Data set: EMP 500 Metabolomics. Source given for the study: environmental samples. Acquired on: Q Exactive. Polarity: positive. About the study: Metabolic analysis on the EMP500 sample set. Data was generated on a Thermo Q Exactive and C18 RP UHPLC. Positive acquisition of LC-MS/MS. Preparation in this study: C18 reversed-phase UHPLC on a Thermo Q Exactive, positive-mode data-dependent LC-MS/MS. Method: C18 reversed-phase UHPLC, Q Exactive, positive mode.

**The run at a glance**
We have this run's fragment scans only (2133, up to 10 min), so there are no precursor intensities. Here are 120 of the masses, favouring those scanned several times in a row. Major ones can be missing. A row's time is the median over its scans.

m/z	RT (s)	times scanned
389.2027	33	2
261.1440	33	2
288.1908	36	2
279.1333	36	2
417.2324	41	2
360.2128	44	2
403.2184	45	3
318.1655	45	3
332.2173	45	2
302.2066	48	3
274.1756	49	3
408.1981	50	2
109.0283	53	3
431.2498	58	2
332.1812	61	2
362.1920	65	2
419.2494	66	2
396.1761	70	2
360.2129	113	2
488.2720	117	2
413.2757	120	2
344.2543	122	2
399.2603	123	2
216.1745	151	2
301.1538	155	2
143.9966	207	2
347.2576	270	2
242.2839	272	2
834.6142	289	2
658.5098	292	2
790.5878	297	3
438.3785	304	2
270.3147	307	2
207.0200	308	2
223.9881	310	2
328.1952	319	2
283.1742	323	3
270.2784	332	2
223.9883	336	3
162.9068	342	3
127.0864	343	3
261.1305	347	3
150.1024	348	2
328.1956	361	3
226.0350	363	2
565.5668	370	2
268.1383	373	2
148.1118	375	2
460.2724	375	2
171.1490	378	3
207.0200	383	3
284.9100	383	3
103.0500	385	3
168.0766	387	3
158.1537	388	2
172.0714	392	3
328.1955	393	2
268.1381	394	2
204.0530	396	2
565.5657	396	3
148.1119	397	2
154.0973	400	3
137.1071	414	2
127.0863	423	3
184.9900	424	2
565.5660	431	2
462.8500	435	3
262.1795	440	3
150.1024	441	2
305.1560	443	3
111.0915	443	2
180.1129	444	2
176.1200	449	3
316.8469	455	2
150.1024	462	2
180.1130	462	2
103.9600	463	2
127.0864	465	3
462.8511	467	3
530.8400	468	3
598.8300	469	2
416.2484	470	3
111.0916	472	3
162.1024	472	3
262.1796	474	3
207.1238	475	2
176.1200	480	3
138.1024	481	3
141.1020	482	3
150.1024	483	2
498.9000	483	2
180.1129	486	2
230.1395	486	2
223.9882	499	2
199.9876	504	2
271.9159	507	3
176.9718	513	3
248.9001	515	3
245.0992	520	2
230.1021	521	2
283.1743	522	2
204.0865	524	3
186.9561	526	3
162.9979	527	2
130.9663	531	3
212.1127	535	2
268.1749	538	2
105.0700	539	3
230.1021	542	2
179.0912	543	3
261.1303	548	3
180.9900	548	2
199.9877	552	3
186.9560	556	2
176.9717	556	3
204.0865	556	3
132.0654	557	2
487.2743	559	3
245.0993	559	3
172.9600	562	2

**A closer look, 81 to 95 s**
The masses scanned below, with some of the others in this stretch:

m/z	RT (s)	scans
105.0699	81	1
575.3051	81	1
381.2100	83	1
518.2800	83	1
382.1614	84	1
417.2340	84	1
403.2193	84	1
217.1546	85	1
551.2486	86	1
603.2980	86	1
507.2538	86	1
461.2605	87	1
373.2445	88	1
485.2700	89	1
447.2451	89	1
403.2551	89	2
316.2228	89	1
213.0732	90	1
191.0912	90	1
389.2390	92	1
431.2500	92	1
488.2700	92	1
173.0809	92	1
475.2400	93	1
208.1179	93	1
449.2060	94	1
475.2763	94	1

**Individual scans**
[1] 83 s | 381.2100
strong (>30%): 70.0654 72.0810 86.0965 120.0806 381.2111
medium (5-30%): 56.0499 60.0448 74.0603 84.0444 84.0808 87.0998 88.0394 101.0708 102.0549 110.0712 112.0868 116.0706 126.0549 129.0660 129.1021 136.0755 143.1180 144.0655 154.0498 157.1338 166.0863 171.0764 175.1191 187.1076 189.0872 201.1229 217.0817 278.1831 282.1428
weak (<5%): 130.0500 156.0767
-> Likely formula C16H30N4O5 ([M+Na]+, ion C16H30N4NaO5+). Another ion of the same compound would help confirm this. Estimated probability 0.73.
Peak formulas, by exact mass: 56.0499: C3H6N+; 60.0448: C2H6NO+; 70.0654: C4H8N+; 72.0810: C4H10N+; 74.0603: C3H8NO+; 84.0444: C4H6NO+; 84.0808: C5H10N+; 86.0965: C5H12N+; 88.0394: C3H6NO2+; 101.0708: C4H9N2O+; 102.0549: C4H8NO2+; 110.0712: C5H8N3+; 112.0868: C5H10N3+; 116.0706: C5H10NO2+; 120.0806: C8H10N+; 126.0549: C6H8NO2+; 129.0660: C5H9N2O2+; 129.1021: C6H13N2O+; 130.0500: C5H8NO3+; 136.0755: C8H10NO+; 143.1180: C7H15N2O+; 144.0655: C6H10NO3+; 154.0498: C7H8NO3+; 156.0767: C6H10N3O2+; 157.1338: C8H17N2O+; 166.0863: C9H12NO2+; 171.0764: C7H11N2O3+; 175.1191: C6H15N4O2+; 187.1076: C8H15N2O3+; 189.0872: C7H13N2O4+; 201.1229: C9H17N2O3+; 217.0817: C8H13N2O5+; 278.1831: C13H25N3NaO2+; 282.1428: C11H21N3NaO4+ (C5H9NO lost); 381.2111: C16H30N4NaO5+ precursor

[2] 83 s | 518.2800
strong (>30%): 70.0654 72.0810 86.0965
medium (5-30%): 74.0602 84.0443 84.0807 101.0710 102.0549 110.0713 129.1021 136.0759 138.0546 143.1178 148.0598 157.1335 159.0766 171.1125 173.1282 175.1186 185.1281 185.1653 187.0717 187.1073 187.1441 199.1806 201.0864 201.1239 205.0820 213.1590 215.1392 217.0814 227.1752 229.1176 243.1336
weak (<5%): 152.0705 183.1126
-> Best ion formula, uncertain: C22H40N5O9+. This scan alone may not settle the call. Estimated probability 0.71.
Peak formulas, by exact mass: 70.0654: C4H8N+; 72.0810: C4H10N+; 74.0602: C3H8NO+; 84.0443: C4H6NO+; 84.0807: C5H10N+; 86.0965: C5H12N+; 101.0710: C4H9N2O+; 102.0549: C4H8NO2+; 110.0713: C5H8N3+; 129.1021: C6H13N2O+; 136.0759: C8H10NO+; 138.0546: C7H8NO2+; 143.1178: C7H15N2O+; 148.0598: C5H10NO4+; 157.1335: C8H17N2O+; 159.0766: C6H11N2O3+; 171.1125: C8H15N2O2+; 173.1282: C8H17N2O2+; 175.1186: C6H15N4O2+; 185.1281: C9H17N2O2+; 185.1653: C10H21N2O+; 187.0717: C7H11N2O4+; 187.1073: C8H15N2O3+; 187.1441: C9H19N2O2+; 199.1806: C11H23N2O+; 201.0864: C8H13N2O4+; 201.1239: C9H17N2O3+; 205.0820: C7H13N2O5+; 213.1590: C11H21N2O2+; 215.1392: C10H19N2O3+; 217.0814: C8H13N2O5+; 227.1752: C12H23N2O2+; 229.1176: C10H17N2O4+; 243.1336: C11H19N2O4+

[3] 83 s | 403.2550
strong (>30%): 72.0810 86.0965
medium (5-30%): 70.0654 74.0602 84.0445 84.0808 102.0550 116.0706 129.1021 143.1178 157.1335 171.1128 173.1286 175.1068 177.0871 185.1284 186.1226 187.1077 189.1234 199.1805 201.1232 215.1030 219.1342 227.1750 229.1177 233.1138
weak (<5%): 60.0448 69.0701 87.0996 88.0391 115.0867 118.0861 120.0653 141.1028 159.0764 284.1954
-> Likely formula C18H34N4O6 ([M+H]+, ion C18H35N4O6+). Estimated probability 0.84.
Peak formulas, by exact mass: 70.0654: C4H8N+; 72.0810: C4H10N+; 74.0602: C3H8NO+; 84.0445: C4H6NO+; 84.0808: C5H10N+; 86.0965: C5H12N+; 102.0550: C4H8NO2+; 116.0706: C5H10NO2+; 129.1021: C6H13N2O+; 143.1178: C7H15N2O+; 157.1335: C8H17N2O+; 171.1128: C8H15N2O2+; 173.1286: C8H17N2O2+; 175.1068: C7H15N2O3+; 177.0871: C6H13N2O4+; 185.1284: C9H17N2O2+; 187.1077: C8H15N2O3+; 189.1234: C8H17N2O3+; 199.1805: C11H23N2O+; 201.1232: C9H17N2O3+; 215.1030: C9H15N2O4+; 219.1342: C9H19N2O4+; 227.1750: C12H23N2O2+; 229.1177: C10H17N2O4+; 233.1138: C9H17N2O5+

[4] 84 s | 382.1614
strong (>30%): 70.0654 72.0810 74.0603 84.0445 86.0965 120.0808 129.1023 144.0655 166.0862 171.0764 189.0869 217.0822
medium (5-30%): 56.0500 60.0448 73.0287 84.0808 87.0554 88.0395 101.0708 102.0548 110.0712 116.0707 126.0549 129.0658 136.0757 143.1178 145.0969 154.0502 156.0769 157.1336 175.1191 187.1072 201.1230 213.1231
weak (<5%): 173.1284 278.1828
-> Likely formula C17H23N3O7 ([M+H]+, ion C17H24N3O7+). Estimated probability 0.97.
Ranked candidates for C17H23N3O7 [M+H]+: Thr-Asp-Phe, CC(O)C(N)C(=O)NC(CC(=O)O)C(=O)NC(Cc1ccccc1)C(=O)O (0.11); Asp-Thr-Phe, CC(O)C(NC(=O)C(N)CC(=O)O)C(=O)NC(Cc1ccccc1)C(=O)O (0.07); Glu-Ser-Phe, NC(CCC(=O)O)C(=O)NC(CO)C(=O)NC(Cc1ccccc1)C(=O)O (0.03); none of these (0.79)
Peak formulas, by exact mass: 56.0500: C3H6N+; 60.0448: C2H6NO+; 70.0654: C4H8N+; 72.0810: C4H10N+; 73.0287: C3H5O2+; 74.0603: C3H8NO+; 84.0445: C4H6NO+; 84.0808: C5H10N+; 86.0965: C5H12N+; 87.0554: C3H7N2O+; 88.0395: C3H6NO2+; 101.0708: C4H9N2O+; 102.0548: C4H8NO2+; 110.0712: C5H8N3+; 116.0707: C5H10NO2+; 120.0808: C8H10N+; 126.0549: C6H8NO2+; 129.0658: C5H9N2O2+; 129.1023: C6H13N2O+; 136.0757: C8H10NO+; 143.1178: C7H15N2O+; 144.0655: C6H10NO3+; 145.0969: C6H13N2O2+; 154.0502: C7H8NO3+; 156.0769: C6H10N3O2+; 157.1336: C8H17N2O+; 166.0862: C9H12NO2+; 171.0764: C7H11N2O3+; 173.1284: C8H17N2O2+; 187.1072: C8H15N2O3+; 189.0869: C7H13N2O4+; 201.1230: C9H17N2O3+; 213.1231: C10H17N2O3+; 217.0822: C8H13N2O5+

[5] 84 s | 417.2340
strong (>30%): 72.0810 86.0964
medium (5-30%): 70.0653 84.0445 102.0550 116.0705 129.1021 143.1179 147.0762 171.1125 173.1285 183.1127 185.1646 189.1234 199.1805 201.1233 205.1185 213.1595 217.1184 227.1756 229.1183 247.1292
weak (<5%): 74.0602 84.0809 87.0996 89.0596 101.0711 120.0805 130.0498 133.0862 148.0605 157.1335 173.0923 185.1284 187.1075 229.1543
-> Likely formula C18H32N4O7 ([M+H]+, ion C18H33N4O7+). Estimated probability 0.97.
Peak formulas, by exact mass: 70.0653: C4H8N+; 72.0810: C4H10N+; 84.0445: C4H6NO+; 84.0809: C5H10N+; 86.0964: C5H12N+; 89.0596: C4H9O2+; 102.0550: C4H8NO2+; 116.0705: C5H10NO2+; 129.1021: C6H13N2O+; 143.1179: C7H15N2O+; 147.0762: C5H11N2O3+; 171.1125: C8H15N2O2+; 173.1285: C8H17N2O2+; 183.1127: C9H15N2O2+; 185.1646: C10H21N2O+; 187.1075: C8H15N2O3+; 189.1234: C8H17N2O3+; 199.1805: C11H23N2O+; 201.1233: C9H17N2O3+; 205.1185: C8H17N2O4+; 213.1595: C11H21N2O2+; 217.1184: C9H17N2O4+; 227.1756: C12H23N2O2+; 229.1183: C10H17N2O4+; 247.1292: C10H19N2O5+

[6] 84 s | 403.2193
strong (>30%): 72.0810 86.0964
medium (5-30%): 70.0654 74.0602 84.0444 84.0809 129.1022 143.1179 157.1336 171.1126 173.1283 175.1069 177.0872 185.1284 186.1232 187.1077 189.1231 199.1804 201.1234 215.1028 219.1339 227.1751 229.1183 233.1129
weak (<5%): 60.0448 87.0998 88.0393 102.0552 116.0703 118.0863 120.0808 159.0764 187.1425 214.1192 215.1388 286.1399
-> Likely formula C17H30N4O7 ([M+H]+, ion C17H31N4O7+). Estimated probability 0.91.
Peak formulas, by exact mass: 70.0654: C4H8N+; 72.0810: C4H10N+; 74.0602: C3H8NO+; 84.0444: C4H6NO+; 84.0809: C5H10N+; 86.0964: C5H12N+; 116.0703: C5H10NO2+; 129.1022: C6H13N2O+; 143.1179: C7H15N2O+; 157.1336: C8H17N2O+; 171.1126: C8H15N2O2+; 173.1283: C8H17N2O2+; 175.1069: C7H15N2O3+; 177.0872: C6H13N2O4+; 185.1284: C9H17N2O2+; 186.1232: C8H16N3O2+; 187.1077: C8H15N2O3+; 189.1231: C8H17N2O3+; 199.1804: C11H23N2O+; 201.1234: C9H17N2O3+; 215.1028: C9H15N2O4+; 219.1339: C9H19N2O4+; 227.1751: C12H23N2O2+; 229.1183: C10H17N2O4+; 233.1129: C9H17N2O5+

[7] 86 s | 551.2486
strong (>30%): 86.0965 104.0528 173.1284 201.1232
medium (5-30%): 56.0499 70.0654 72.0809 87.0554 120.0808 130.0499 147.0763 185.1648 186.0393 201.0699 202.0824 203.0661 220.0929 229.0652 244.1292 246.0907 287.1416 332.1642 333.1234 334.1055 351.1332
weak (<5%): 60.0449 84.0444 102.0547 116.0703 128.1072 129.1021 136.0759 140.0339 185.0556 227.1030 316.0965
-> Tentatively CCC(C)C(NC(=O)C(N)CO)C(=O)NC(CCSC)C(=O)NC(CC(N)=O)C(=O)NC(CO)C(=O)O or a related isomer (C21H38N6O9S, [M+H]+). Estimated probability 0.51.
Ranked candidates for C21H38N6O9S [M+H]+: CCC(C)C(NC(=O)C(N)CO)C(=O)NC(CCSC)C(=O)NC(CC(N)=O)C(=O)NC(CO)C(=O)O (0.18); none of these (0.82)
Peak formulas, by exact mass: 56.0499: C3H6N+; 60.0449: C2H6NO+; 70.0654: C4H8N+; 72.0809: C4H10N+; 86.0965: C5H12N+; 87.0554: C3H7N2O+; 102.0547: C4H8NO2+; 104.0528: C4H10NS+; 116.0703: C5H10NO2+; 120.0808: C8H10N+; 128.1072: C7H14NO+; 130.0499: C5H8NO3+; 136.0759: C8H10NO+; 147.0763: C5H11N2O3+; 173.1284: C8H17N2O2+; 185.0556: C7H9N2O4+; 185.1648: C10H21N2O+; 186.0393: C7H8NO5+; 201.1232: C9H17N2O3+; 202.0824: C7H12N3O4+; 203.0661: C7H11N2O5+; 220.0929: C7H14N3O5+; 244.1292: C10H18N3O4+; 316.0965: C12H18N3O5S+; 332.1642: C14H26N3O4S+; 333.1234: C12H21N4O5S+; 351.1332: C12H23N4O6S+

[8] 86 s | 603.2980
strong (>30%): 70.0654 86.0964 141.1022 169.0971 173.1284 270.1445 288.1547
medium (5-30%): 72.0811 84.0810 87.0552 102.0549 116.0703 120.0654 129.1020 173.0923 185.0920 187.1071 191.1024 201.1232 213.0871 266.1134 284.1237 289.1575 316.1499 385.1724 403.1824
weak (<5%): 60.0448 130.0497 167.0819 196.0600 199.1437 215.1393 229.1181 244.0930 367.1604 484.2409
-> By mass alone: 141.1022 C7H13N2O+, 120.0654 C4H10NO3+, 116.0703 C5H10NO2+, 102.0549 C4H8NO2+, 87.0552 C3H7N2O+, 86.0964 C5H12N+, 84.0810 C5H10N+, 72.0811 C4H10N+, 70.0654 C4H8N+. Often a marker: 86.0964 (leucine or isoleucine immonium), 70.0654 (proline immonium); isomers are possible. Ranked ion formulas (unconfirmed): C25H43N6O11+, score 0.14. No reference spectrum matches.

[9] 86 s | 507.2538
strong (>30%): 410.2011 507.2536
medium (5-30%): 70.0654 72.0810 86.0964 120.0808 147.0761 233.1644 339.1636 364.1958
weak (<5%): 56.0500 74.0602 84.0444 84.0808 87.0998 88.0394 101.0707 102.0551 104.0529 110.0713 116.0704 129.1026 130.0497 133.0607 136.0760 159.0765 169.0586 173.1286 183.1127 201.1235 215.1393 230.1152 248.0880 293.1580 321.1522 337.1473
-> Likely formula C21H36N6O7 ([M+Na]+, ion C21H36N6NaO7+). Another ion of the same compound would help confirm this. Estimated probability 0.84.
Peak formulas, by exact mass: 56.0500: C3H6N+; 70.0654: C4H8N+; 72.0810: C4H10N+; 74.0602: C3H8NO+; 84.0444: C4H6NO+; 84.0808: C5H10N+; 86.0964: C5H12N+; 101.0707: C4H9N2O+; 102.0551: C4H8NO2+; 110.0713: C5H8N3+; 116.0704: C5H10NO2+; 120.0808: C8H10N+; 129.1026: C6H13N2O+; 130.0497: C5H8NO3+; 133.0607: C4H9N2O3+; 136.0760: C8H10NO+; 147.0761: C5H11N2O3+; 169.0586: C5H10N2NaO3+; 173.1286: C8H17N2O2+; 183.1127: C9H15N2O2+; 201.1235: C9H17N2O3+; 215.1393: C10H19N2O3+; 230.1152: C12H17NNaO2+; 233.1644: C14H21N2O+; 248.0880: C8H14N3O6+; 364.1958: C15H27N5NaO4+; 507.2536: C21H36N6NaO7+ precursor

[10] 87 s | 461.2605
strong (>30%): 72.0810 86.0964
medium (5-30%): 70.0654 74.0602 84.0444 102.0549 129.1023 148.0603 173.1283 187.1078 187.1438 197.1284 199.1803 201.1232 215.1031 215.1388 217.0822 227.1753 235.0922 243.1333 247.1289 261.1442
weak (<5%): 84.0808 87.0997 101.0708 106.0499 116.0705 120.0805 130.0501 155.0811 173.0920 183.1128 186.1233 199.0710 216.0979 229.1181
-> Likely formula C20H36N4O8 ([M+H]+, ion C20H37N4O8+). Estimated probability 0.97.
Peak formulas, by exact mass: 70.0654: C4H8N+; 72.0810: C4H10N+; 74.0602: C3H8NO+; 84.0444: C4H6NO+; 84.0808: C5H10N+; 86.0964: C5H12N+; 101.0708: C4H9N2O+; 102.0549: C4H8NO2+; 129.1023: C6H13N2O+; 130.0501: C5H8NO3+; 148.0603: C5H10NO4+; 173.1283: C8H17N2O2+; 183.1128: C9H15N2O2+; 187.1078: C8H15N2O3+; 187.1438: C9H19N2O2+; 197.1284: C10H17N2O2+; 199.1803: C11H23N2O+; 201.1232: C9H17N2O3+; 215.1031: C9H15N2O4+; 215.1388: C10H19N2O3+; 217.0822: C8H13N2O5+; 227.1753: C12H23N2O2+; 229.1181: C10H17N2O4+; 235.0922: C8H15N2O6+; 243.1333: C11H19N2O4+; 247.1289: C10H19N2O5+; 261.1442: C11H21N2O5+

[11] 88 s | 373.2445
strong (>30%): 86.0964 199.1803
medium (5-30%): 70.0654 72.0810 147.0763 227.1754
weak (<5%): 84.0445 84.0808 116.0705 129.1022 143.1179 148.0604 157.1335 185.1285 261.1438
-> Best ion formula, uncertain: C17H33N4O5+. Another ion of the same compound would help confirm this. Estimated probability 0.71.
Peak formulas, by exact mass: 70.0654: C4H8N+; 72.0810: C4H10N+; 86.0964: C5H12N+; 129.1022: C6H13N2O+; 147.0763: C5H11N2O3+; 148.0604: C5H10NO4+; 199.1803: C11H23N2O+; 227.1754: C12H23N2O2+

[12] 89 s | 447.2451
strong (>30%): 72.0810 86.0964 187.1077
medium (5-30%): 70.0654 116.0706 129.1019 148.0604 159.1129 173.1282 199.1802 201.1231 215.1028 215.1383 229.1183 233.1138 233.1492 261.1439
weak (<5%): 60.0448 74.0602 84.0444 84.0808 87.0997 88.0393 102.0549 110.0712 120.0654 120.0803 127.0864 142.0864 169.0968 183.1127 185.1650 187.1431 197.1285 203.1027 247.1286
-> Likely formula C19H34N4O8 ([M+H]+, ion C19H35N4O8+). Estimated probability 0.81.
Peak formulas, by exact mass: 70.0654: C4H8N+; 72.0810: C4H10N+; 74.0602: C3H8NO+; 84.0808: C5H10N+; 86.0964: C5H12N+; 102.0549: C4H8NO2+; 116.0706: C5H10NO2+; 120.0803: C8H10N+; 129.1019: C6H13N2O+; 148.0604: C5H10NO4+; 159.1129: C7H15N2O2+; 173.1282: C8H17N2O2+; 187.1077: C8H15N2O3+; 199.1802: C11H23N2O+; 201.1231: C9H17N2O3+; 203.1027: C8H15N2O4+; 215.1028: C9H15N2O4+; 215.1383: C10H19N2O3+; 229.1183: C10H17N2O4+; 233.1138: C9H17N2O5+; 233.1492: C10H21N2O4+; 247.1286: C10H19N2O5+; 261.1439: C11H21N2O5+

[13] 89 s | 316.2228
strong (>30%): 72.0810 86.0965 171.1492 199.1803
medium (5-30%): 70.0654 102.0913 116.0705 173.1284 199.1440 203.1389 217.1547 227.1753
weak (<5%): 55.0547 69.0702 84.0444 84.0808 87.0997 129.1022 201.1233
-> Likely formula C15H29N3O4 ([M+H]+, ion C15H30N3O4+). Estimated probability 0.98.
Peak formulas, by exact mass: 70.0654: C4H8N+; 72.0810: C4H10N+; 86.0965: C5H12N+; 102.0913: C5H12NO+; 116.0705: C5H10NO2+; 171.1492: C9H19N2O+; 173.1284: C8H17N2O2+; 199.1440: C10H19N2O2+; 199.1803: C11H23N2O+; 203.1389: C9H19N2O3+; 217.1547: C10H21N2O3+ (C5H9NO lost); 227.1753: C12H23N2O2+ (C3H7NO2 lost)

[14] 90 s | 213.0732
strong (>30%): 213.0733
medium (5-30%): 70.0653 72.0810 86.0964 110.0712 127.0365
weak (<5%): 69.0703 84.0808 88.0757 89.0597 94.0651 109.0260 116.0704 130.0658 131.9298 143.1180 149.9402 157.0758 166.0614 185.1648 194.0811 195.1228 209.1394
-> By mass alone: 110.0712 C5H8N3+, 94.0651 C6H8N+, 89.0597 C4H9O2+, 70.0653 C4H8N+, 69.0703 C5H9+. Often a marker: 110.0712 (histidine immonium), 70.0653 (proline immonium); isomers are possible. No confident formula. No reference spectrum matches.

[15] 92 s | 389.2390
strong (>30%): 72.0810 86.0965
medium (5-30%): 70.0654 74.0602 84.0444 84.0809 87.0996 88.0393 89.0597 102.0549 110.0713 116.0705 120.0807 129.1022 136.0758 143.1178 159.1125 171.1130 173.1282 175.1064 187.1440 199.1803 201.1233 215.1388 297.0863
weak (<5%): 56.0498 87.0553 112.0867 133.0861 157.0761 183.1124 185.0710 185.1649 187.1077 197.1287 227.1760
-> Likely formula C17H32N4O6 ([M+H]+, ion C17H33N4O6+). Estimated probability 0.93. Class: Polypeptides.
Peak formulas, by exact mass: 70.0654: C4H8N+; 72.0810: C4H10N+; 74.0602: C3H8NO+; 84.0444: C4H6NO+; 84.0809: C5H10N+; 86.0965: C5H12N+; 88.0393: C3H6NO2+; 89.0597: C4H9O2+; 102.0549: C4H8NO2+; 110.0713: C5H8N3+; 116.0705: C5H10NO2+; 120.0807: C8H10N+; 129.1022: C6H13N2O+; 136.0758: C8H10NO+; 143.1178: C7H15N2O+; 157.0761: C10H9N2+; 159.1125: C7H15N2O2+; 171.1130: C8H15N2O2+; 173.1282: C8H17N2O2+; 185.0710: C11H9N2O+; 187.1077: C8H15N2O3+; 187.1440: C9H19N2O2+; 197.1287: C10H17N2O2+; 199.1803: C11H23N2O+; 201.1233: C9H17N2O3+; 215.1388: C10H19N2O3+; 227.1760: C12H23N2O2+

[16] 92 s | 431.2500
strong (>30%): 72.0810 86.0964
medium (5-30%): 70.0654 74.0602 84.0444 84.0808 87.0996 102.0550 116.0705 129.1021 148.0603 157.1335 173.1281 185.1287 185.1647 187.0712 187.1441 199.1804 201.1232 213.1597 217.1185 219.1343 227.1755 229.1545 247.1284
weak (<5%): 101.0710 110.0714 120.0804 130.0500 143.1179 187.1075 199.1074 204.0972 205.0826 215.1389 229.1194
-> Tentatively CCC(C)C(N)C(=O)NC(C)C(=O)NC(C(=O)NC(CCC(=O)O)C(=O)O)C(C)C or a related isomer (C19H34N4O7, [M+H]+). Estimated probability 0.51.
Peak formulas, by exact mass: 70.0654: C4H8N+; 72.0810: C4H10N+; 74.0602: C3H8NO+; 84.0444: C4H6NO+; 84.0808: C5H10N+; 86.0964: C5H12N+; 102.0550: C4H8NO2+; 116.0705: C5H10NO2+; 129.1021: C6H13N2O+; 143.1179: C7H15N2O+; 148.0603: C5H10NO4+; 157.1335: C8H17N2O+; 173.1281: C8H17N2O2+; 185.1287: C9H17N2O2+; 185.1647: C10H21N2O+; 187.0712: C7H11N2O4+; 187.1075: C8H15N2O3+; 187.1441: C9H19N2O2+; 199.1804: C11H23N2O+; 201.1232: C9H17N2O3+; 204.0972: C7H14N3O4+; 205.0826: C7H13N2O5+; 213.1597: C11H21N2O2+; 217.1185: C9H17N2O4+; 219.1343: C9H19N2O4+; 227.1755: C12H23N2O2+; 229.1545: C11H21N2O3+; 247.1284: C10H19N2O5+

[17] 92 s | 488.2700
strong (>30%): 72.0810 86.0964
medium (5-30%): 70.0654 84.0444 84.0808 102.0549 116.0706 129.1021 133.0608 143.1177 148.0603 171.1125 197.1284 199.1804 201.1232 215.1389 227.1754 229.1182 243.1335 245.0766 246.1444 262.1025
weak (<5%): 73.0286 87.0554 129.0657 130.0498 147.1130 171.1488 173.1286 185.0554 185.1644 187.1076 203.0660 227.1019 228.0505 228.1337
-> Composition C21H38N5O8+; not identified further. Estimated probability 0.97.
Peak formulas, by exact mass: 70.0654: C4H8N+; 72.0810: C4H10N+; 84.0444: C4H6NO+; 84.0808: C5H10N+; 86.0964: C5H12N+; 102.0549: C4H8NO2+; 116.0706: C5H10NO2+; 129.1021: C6H13N2O+; 133.0608: C4H9N2O3+; 143.1177: C7H15N2O+; 147.1130: C6H15N2O2+; 148.0603: C5H10NO4+; 171.1125: C8H15N2O2+; 185.1644: C10H21N2O+; 187.1076: C8H15N2O3+; 197.1284: C10H17N2O2+; 199.1804: C11H23N2O+; 201.1232: C9H17N2O3+; 215.1389: C10H19N2O3+; 227.1019: C10H15N2O4+; 227.1754: C12H23N2O2+; 229.1182: C10H17N2O4+; 243.1335: C11H19N2O4+; 245.0766: C9H13N2O6+; 246.1444: C10H20N3O4+; 262.1025: C9H16N3O6+

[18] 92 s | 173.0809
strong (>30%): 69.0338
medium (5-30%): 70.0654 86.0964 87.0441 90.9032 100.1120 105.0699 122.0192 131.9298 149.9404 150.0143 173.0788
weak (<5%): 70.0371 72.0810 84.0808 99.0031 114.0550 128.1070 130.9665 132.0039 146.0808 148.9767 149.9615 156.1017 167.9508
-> Composition C8H13O4+; not identified further. This scan alone may not settle the call. Estimated probability 0.93.
Peak formulas, by exact mass: 69.0338: C4H5O+; 87.0441: C4H7O2+ (C4H6O2 lost)

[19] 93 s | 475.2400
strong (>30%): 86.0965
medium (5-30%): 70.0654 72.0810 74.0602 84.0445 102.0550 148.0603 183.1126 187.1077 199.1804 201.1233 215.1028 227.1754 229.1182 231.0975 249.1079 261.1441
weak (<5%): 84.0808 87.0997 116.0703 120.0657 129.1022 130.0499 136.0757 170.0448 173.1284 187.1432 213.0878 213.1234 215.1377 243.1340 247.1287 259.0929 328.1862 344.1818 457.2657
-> Likely formula C20H34N4O9 ([M+H]+, ion C20H35N4O9+). Estimated probability 0.88. Class: Polypeptides.
Peak formulas, by exact mass: 70.0654: C4H8N+; 72.0810: C4H10N+; 74.0602: C3H8NO+; 84.0445: C4H6NO+; 86.0965: C5H12N+; 102.0550: C4H8NO2+; 130.0499: C5H8NO3+; 148.0603: C5H10NO4+; 183.1126: C9H15N2O2+; 187.1077: C8H15N2O3+; 199.1804: C11H23N2O+; 201.1233: C9H17N2O3+; 215.1028: C9H15N2O4+; 227.1754: C12H23N2O2+; 229.1182: C10H17N2O4+; 231.0975: C9H15N2O5+; 249.1079: C9H17N2O6+; 261.1441: C11H21N2O5+

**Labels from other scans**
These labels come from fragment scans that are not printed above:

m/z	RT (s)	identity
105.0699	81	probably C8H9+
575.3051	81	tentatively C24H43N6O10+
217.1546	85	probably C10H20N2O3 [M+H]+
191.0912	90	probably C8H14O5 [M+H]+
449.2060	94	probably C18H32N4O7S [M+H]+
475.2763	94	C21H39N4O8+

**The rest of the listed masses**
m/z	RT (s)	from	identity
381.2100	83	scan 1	probably C16H30N4O5 [M+Na]+
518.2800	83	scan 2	tentatively C22H40N5O9+
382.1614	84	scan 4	probably C17H23N3O7 [M+H]+
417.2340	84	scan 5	probably C18H32N4O7 [M+H]+
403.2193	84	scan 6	probably C17H30N4O7 [M+H]+
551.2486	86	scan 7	tentatively CCC(C)C(NC(=O)C(N)CO)C(=O)NC(CCSC)C(=O)NC(CC(N)=O)C(=O)NC(CO)C(=O)O or an isomer, C21H38N6O9S [M+H]+
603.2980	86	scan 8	no label
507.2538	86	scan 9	probably C21H36N6O7 [M+Na]+
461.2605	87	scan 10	probably C20H36N4O8 [M+H]+
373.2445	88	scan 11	tentatively C17H33N4O5+
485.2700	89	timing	probably [M+H]+ of the molecule that gives 507.2538 (C21H36N6O7)
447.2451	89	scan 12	probably C19H34N4O8 [M+H]+
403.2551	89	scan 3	probably C18H34N4O6 [M+H]+
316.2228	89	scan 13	probably C15H29N3O4 [M+H]+
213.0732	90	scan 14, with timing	probably [M+Na]+ of the molecule that gives 191.0912 (C8H14O5)
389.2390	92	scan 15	probably C17H32N4O6 [M+H]+
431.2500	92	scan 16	tentatively CCC(C)C(N)C(=O)NC(C)C(=O)NC(C(=O)NC(CCC(=O)O)C(=O)O)C(C)C or an isomer, C19H34N4O7 [M+H]+
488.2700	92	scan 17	C21H38N5O8+
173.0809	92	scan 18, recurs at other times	probably C8H13O4+ (perhaps background, or a peak's tail)
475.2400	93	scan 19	probably C20H34N4O9 [M+H]+
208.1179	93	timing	probably [M+NH4]+ of the molecule that gives 191.0912 (C8H14O5)

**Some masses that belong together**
- At 86 s, 2 masses probably come from one molecule, C21H36N6O7: 507.2538 [M+Na]+ and 485.2700 [M+H]+.
- At 90 s, 3 masses probably come from one molecule, C8H14O5: 191.0912 [M+H]+, 213.0732 [M+Na]+ and 208.1179 [M+NH4]+.